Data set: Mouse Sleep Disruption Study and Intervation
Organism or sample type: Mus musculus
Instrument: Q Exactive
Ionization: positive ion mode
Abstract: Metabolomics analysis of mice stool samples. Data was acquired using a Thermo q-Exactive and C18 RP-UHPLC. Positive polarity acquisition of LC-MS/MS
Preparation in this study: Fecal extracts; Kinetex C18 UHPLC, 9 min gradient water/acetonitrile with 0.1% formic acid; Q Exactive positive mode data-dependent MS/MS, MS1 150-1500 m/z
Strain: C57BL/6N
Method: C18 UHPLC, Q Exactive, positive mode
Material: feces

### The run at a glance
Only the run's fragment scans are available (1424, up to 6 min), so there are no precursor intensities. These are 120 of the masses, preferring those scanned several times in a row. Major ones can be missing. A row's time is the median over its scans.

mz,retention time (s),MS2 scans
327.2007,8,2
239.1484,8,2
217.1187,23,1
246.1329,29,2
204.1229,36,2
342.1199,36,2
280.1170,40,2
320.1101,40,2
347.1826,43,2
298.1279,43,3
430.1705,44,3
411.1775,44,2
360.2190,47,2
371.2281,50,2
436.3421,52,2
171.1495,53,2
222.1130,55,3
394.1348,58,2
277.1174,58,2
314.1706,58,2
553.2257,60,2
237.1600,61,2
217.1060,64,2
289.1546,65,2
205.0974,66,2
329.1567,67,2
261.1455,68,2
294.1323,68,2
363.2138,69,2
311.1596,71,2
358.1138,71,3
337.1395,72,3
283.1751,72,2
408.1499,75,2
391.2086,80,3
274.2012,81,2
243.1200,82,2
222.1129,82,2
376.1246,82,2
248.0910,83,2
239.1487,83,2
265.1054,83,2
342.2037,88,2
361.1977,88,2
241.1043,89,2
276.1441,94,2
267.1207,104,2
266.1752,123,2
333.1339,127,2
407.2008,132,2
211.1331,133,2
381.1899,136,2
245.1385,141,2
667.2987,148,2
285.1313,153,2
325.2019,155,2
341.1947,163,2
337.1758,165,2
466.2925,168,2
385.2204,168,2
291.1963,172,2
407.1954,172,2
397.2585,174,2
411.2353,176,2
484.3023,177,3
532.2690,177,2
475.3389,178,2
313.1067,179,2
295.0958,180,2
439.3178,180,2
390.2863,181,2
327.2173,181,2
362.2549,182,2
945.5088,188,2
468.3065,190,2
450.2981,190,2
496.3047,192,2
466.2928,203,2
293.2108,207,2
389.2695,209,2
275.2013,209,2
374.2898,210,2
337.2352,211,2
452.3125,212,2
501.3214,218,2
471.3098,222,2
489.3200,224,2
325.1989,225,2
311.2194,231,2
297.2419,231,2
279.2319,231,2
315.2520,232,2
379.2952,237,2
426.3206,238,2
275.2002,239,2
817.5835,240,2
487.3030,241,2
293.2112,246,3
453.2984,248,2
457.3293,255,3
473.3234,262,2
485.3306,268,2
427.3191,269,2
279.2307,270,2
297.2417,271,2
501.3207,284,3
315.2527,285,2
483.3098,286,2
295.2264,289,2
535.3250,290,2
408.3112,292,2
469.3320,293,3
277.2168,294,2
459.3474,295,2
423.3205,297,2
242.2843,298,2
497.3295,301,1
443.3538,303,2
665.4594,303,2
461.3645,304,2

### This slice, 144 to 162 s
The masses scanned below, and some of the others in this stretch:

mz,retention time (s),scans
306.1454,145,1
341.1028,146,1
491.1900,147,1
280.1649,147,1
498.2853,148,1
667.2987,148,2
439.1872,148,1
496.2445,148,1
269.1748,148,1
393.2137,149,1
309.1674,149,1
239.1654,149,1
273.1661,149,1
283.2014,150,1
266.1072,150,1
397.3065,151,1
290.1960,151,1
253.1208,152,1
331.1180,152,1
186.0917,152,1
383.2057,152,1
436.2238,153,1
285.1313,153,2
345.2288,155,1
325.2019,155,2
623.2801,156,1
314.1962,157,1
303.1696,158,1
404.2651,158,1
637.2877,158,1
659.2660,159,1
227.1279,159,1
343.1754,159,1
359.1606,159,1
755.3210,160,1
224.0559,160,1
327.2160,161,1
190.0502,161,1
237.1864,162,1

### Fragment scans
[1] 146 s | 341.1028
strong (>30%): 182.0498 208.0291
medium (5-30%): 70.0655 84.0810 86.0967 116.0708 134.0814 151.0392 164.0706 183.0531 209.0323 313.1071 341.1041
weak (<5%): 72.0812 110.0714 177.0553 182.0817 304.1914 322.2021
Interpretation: Tentative composition C19H17O6+. This scan alone may not settle the call.

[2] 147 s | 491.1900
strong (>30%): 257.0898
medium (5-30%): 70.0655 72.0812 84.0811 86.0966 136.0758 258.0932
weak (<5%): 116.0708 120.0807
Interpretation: Tentative composition C24H28N4NaO6+.
Peaks: 136.0758: C8H10NO+ | 86.0966: C5H12N+ | 84.0811: C5H10N+ | 72.0812: C4H10N+ | 70.0655: C4H8N+

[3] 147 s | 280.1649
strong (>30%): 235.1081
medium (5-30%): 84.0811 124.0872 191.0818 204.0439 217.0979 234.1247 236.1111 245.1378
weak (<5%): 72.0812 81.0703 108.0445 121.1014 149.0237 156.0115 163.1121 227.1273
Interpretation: Tentative composition C14H22N3O3+.
Peaks: 235.1081: C12H15N2O3+ (loss of C2H7N) | 234.1247: C12H16N3O2+ (loss of C2H6O) | 217.0979: C12H13N2O2+ | 191.0818: C10H11N2O2+ (loss of C4H11NO) | 124.0872: C6H10N3+ | 84.0811: C5H10N+ | 72.0812: C4H10N+

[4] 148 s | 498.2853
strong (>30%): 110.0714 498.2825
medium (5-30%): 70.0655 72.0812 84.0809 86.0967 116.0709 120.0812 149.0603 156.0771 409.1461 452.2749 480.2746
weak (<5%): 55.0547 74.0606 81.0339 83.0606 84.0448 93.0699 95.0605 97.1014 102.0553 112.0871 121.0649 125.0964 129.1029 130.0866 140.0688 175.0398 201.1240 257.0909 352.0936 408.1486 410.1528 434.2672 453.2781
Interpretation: Mass differences fit H2O to 480.2746. Fragments with one fitting formula: 129.1029 C6H13N2O+, 125.0964 C8H13O+, 120.0812 C8H10N+, 116.0709 C5H10NO2+, 102.0553 C4H8NO2+, 95.0605 C5H7N2+, 93.0699 C7H9+, 86.0967 C5H12N+, 84.0809 C5H10N+, 84.0448 C4H6NO+, 72.0812 C4H10N+, 70.0655 C4H8N+.

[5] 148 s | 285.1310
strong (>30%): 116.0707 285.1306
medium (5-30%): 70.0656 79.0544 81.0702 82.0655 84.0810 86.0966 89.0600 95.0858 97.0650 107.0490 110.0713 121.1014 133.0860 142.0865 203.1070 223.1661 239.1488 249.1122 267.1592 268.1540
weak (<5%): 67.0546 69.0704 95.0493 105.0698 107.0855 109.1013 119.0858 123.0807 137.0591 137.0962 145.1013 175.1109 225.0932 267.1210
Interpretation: Ranked ion formulas (unconfirmed): C10H17N6O4+, score 0.13. Mass differences fit H2O to 267.1210. Fragments with one fitting formula: 145.1013 C11H13+, 119.0858 C9H11+, 116.0707 C5H10NO2+, 110.0713 C5H8N3+, 109.1013 C8H13+, 107.0855 C8H11+, 105.0698 C8H9+, 95.0858 C7H11+, 89.0600 C4H9O2+, 86.0966 C5H12N+, 84.0810 C5H10N+, 82.0655 C5H8N+, 81.0702 C6H9+, 79.0544 C6H7+, 70.0656 C4H8N+, 69.0704 C5H9+, 67.0546 C5H7+.

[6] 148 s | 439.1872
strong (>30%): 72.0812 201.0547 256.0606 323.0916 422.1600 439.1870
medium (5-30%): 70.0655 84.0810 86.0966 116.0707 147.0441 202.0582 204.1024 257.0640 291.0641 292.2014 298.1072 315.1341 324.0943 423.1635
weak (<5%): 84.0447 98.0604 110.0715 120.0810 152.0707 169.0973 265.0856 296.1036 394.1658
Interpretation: Tentative composition C24H27N2O6+.
Peaks: 439.1870: precursor | 422.1600: C24H24NO6+ (loss of NH3) | 323.0916: C19H15O5+ | 315.1341: C17H19N2O4+ | 298.1072: C17H16NO4+ | 291.0641: C18H11O4+ | 256.0606: C14H10NO4+ | 204.1024: C12H14NO2+ | 201.0547: C12H9O3+ | 152.0707: C8H10NO2+ | 147.0441: C9H7O2+ | 116.0707: C5H10NO2+ | 98.0604: C5H8NO+ | 86.0966: C5H12N+ | 84.0810: C5H10N+ | 72.0812: C4H10N+ | 70.0655: C4H8N+

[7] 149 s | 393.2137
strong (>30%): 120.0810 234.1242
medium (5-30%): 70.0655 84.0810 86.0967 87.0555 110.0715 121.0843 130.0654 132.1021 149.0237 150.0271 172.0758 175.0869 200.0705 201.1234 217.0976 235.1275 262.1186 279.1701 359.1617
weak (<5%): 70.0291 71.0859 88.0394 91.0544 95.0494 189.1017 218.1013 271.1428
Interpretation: Tentatively Asn-Phe-Leu, CC(C)CC(NC(=O)C(Cc1ccccc1)NC(=O)C(N)CC(N)=O)C(=O)O or a related isomer (C19H28N4O5, [M+H]+). Class: Polypeptides.
Possible structures for C19H28N4O5 [M+H]+ (probability): 32% Asn-Phe-Leu, CC(C)CC(NC(=O)C(Cc1ccccc1)NC(=O)C(N)CC(N)=O)C(=O)O | 9% Asn-Phe-Ile, CCC(C)C(NC(=O)C(Cc1ccccc1)NC(=O)C(N)CC(N)=O)C(=O)O | 59% none of these
Peaks: 279.1701: C15H23N2O3+ | 262.1186: C13H16N3O3+ | 234.1242: C12H16N3O2+ | 217.0976: C12H13N2O2+ | 201.1234: C9H17N2O3+ | 200.0705: C12H10NO2+ | 189.1017: C11H13N2O+ | 175.0869: C10H11N2O+ | 172.0758: C11H10NO+ | 149.0237: C8H5O3+ | 132.1021: C6H14NO2+ | 130.0654: C9H8N+ | 120.0810: C8H10N+ | 110.0715: C5H8N3+ | 87.0555: C3H7N2O+ | 86.0967: C5H12N+ | 84.0810: C5H10N+ | 70.0655: C4H8N+

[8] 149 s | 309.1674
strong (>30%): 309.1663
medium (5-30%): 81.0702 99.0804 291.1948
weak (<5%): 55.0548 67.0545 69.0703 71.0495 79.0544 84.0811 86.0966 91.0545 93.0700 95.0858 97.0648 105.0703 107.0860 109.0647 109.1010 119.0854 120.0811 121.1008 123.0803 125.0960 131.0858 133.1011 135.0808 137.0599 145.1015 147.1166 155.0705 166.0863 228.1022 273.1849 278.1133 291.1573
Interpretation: Mass differences fit H2O to 291.1573. Fragments with one fitting formula: 147.1166 C11H15+, 145.1015 C11H13+, 131.0858 C10H11+, 120.0811 C8H10N+, 119.0854 C9H11+, 109.1010 C8H13+, 107.0860 C8H11+, 105.0703 C8H9+, 95.0858 C7H11+, 93.0700 C7H9+, 91.0545 C7H7+, 86.0966 C5H12N+, 84.0811 C5H10N+, 81.0702 C6H9+, 79.0544 C6H7+, 71.0495 C4H7O+, 69.0703 C5H9+, 67.0545 C5H7+, 55.0548 C4H7+.

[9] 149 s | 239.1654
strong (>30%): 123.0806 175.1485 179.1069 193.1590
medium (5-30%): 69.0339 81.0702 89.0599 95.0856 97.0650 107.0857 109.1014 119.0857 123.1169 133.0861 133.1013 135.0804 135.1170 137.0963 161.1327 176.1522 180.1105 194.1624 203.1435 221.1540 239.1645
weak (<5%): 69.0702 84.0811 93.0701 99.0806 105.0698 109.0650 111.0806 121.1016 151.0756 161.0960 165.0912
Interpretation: Likely formula C14H22O3 ([M+H]+, ion C14H23O3+).
Peaks: 239.1645: precursor | 221.1540: C14H21O2+ (loss of H2O) | 203.1435: C14H19O+ (loss of 2 H2O) | 193.1590: C13H21O+ (loss of CH2O2) | 179.1069: C11H15O2+ (loss of C3H8O) | 175.1485: C13H19+ (loss of CH2O2 + H2O) | 161.1327: C12H17+ (loss of C2H6O3) | 137.0963: C9H13O+ | 135.1170: C10H15+ | 135.0804: C9H11O+ | 123.1169: C9H15+ | 123.0806: C8H11O+ | 119.0857: C9H11+ | 109.1014: C8H13+ | 107.0857: C8H11+ | 105.0698: C8H9+ | 99.0806: C6H11O+ | 97.0650: C6H9O+ | 95.0856: C7H11+ | 81.0702: C6H9+ | 69.0702: C5H9+ | 69.0339: C4H5O+

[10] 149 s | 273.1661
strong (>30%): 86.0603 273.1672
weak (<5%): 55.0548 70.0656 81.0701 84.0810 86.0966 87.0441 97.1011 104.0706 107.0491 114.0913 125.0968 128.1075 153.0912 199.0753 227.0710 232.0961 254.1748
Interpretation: Likely inorganic or metal-containing ion. This scan alone may not settle the call.

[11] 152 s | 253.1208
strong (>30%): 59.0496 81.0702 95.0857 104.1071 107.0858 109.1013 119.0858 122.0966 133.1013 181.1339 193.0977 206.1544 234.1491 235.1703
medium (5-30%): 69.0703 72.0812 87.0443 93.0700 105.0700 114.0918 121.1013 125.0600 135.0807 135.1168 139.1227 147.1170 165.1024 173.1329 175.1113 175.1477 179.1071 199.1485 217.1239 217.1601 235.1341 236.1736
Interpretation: Fragments with one fitting formula: 173.1329 C13H17+, 147.1170 C11H15+, 139.1227 C8H15N2+, 135.1168 C10H15+, 125.0600 C7H9O2+, 122.0966 C8H12N+, 119.0858 C9H11+, 114.0918 C6H12NO+, 109.1013 C8H13+, 107.0858 C8H11+, 105.0700 C8H9+, 104.1071 C5H14NO+, 95.0857 C7H11+, 93.0700 C7H9+, 87.0443 C4H7O2+, 81.0702 C6H9+, 72.0812 C4H10N+, 69.0703 C5H9+, 59.0496 C3H7O+.

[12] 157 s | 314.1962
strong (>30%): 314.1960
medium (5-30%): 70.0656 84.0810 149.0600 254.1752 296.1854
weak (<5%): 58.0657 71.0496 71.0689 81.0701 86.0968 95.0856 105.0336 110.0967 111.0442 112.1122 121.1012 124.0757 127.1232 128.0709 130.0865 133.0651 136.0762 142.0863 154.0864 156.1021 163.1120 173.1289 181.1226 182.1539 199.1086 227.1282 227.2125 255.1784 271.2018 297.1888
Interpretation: Best formula C16H27NO5 as [M+H]+; not identified further.
Peaks: 314.1960: precursor | 296.1854: C16H26NO4+ (loss of H2O) | 254.1752: C14H24NO3+ (loss of C2H4O2) | 227.1282: C12H19O4+ (loss of C4H9NO) | 182.1539: C11H20NO+ | 163.1120: C11H15O+ | 156.1021: C8H14NO2+ | 154.0864: C8H12NO2+ | 149.0600: C9H9O2+ | 142.0863: C7H12NO2+ | 136.0762: C8H10NO+ | 133.0651: C9H9O+ | 130.0865: C6H12NO2+ | 128.0709: C6H10NO2+ | 112.1122: C7H14N+ | 110.0967: C7H12N+ | 105.0336: C7H5O+ | 86.0968: C5H12N+ | 84.0810: C5H10N+ | 70.0656: C4H8N+ | 58.0657: C3H8N+

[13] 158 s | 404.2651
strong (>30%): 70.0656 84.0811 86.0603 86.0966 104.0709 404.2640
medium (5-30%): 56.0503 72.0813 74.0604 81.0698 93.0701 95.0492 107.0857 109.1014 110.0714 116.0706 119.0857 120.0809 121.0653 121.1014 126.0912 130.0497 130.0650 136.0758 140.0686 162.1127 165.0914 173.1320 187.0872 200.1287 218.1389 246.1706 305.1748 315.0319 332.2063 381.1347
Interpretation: Ranked ion formulas (unconfirmed): C20H38NO7+, score 0.71. If C20H38NO7+: fragments: 332.2063 C16H30NO6+, 305.1748 C18H25O4+, 246.1706 C12H24NO4+, 218.1389 C10H20NO4+, 200.1287 C10H18NO3+, 173.1320 C13H17+, 165.0914 C10H13O2+, 162.1127 C7H16NO3+, 121.0653 C8H9O+, 119.0857 C9H11+, 109.1014 C8H13+, 107.0857 C8H11+, 95.0492 C6H7O+, 93.0701 C7H9+, 81.0698 C6H9+.

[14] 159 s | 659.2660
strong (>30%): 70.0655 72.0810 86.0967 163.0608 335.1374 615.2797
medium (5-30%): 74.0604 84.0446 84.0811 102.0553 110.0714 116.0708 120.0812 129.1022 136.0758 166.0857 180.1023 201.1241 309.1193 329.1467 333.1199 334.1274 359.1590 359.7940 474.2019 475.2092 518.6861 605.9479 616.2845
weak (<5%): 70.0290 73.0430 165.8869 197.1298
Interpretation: Tentative composition C33H40N4NaO9+. This ion alone may not settle the call.
Peaks: 615.2797: C32H40N4NaO7+ (loss of CO2) | 180.1023: C10H14NO2+ | 166.0857: C9H12NO2+ | 136.0758: C8H10NO+ | 129.1022: C6H13N2O+ | 120.0812: C8H10N+ | 116.0708: C5H10NO2+ | 110.0714: C5H8N3+ | 102.0553: C4H8NO2+ | 86.0967: C5H12N+ | 84.0811: C5H10N+ | 84.0446: C4H6NO+ | 74.0604: C3H8NO+ | 72.0810: C4H10N+ | 70.0655: C4H8N+ | 70.0290: C3H4NO+

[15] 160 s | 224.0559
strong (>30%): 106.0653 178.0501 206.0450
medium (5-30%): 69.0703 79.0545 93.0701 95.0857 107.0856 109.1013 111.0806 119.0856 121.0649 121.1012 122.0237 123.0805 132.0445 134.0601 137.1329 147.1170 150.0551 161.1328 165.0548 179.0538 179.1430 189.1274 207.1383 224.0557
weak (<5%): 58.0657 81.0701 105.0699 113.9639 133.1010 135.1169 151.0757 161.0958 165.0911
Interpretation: Tentative composition C10H10NO5+.
Possible structures for C10H9NO5 [M+H]+ (probability): 15% Echinosporin, NC(=O)C1=CC2C3C=CC2(O)C(=O)OC3O1 | 4% 7,8-dihydro-7,8-dihydroxykynurenic acid, O=C(O)c1cc(O)c2c(n1)C(O)C(O)C=C2 | 3% 6,7,8-trihydroxy-3,4-dihydroisoquinoline-3-carboxylic acid, O=C(O)C1Cc2cc(O)c(O)c(O)c2C=N1 | 78% none of these
Peaks: 224.0557: precursor | 206.0450: C10H8NO4+ (loss of H2O) | 178.0501: C9H8NO3+ (loss of CH2O2) | 165.0548: C9H9O3+ (loss of CHNO2) | 150.0551: C8H8NO2+ (loss of C2H2O3) | 134.0601: C8H8NO+ (loss of C2H2O4) | 132.0445: C8H6NO+ (loss of C2H4O4) | 122.0237: C6H4NO2+ | 121.0649: C8H9O+ | 106.0653: C7H8N+ | 105.0699: C8H9+ | 93.0701: C7H9+ | 79.0545: C6H7+

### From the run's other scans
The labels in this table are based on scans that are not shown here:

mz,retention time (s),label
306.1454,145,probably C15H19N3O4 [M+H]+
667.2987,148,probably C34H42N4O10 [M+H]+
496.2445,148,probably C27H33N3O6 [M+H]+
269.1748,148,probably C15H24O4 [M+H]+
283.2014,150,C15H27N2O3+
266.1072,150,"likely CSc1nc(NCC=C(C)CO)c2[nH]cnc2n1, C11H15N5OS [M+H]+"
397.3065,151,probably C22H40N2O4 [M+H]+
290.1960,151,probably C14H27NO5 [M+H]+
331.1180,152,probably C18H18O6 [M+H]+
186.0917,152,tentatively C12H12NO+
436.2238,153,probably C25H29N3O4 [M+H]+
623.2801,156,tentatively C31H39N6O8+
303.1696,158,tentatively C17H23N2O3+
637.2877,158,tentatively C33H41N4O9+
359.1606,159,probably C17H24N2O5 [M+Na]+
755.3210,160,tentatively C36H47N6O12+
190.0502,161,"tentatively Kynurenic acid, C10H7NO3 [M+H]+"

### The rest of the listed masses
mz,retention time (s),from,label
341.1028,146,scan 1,tentatively C19H17O6+
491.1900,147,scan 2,tentatively C24H28N4NaO6+
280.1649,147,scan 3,tentatively C14H22N3O3+
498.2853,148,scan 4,unassigned
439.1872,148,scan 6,tentatively C24H27N2O6+
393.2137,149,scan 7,"tentatively Asn-Phe-Leu or an isomer, C19H28N4O5 [M+H]+"
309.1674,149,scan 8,unassigned
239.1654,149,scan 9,probably C14H22O3 [M+H]+
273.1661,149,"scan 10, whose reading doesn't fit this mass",unassigned
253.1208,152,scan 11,unassigned
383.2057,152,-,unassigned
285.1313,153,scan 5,unassigned
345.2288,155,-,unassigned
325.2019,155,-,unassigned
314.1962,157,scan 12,probably C16H27NO5 [M+H]+
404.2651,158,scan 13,unassigned
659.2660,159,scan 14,tentatively C33H40N4NaO9+
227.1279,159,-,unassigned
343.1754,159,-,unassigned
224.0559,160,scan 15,tentatively C10H10NO5+
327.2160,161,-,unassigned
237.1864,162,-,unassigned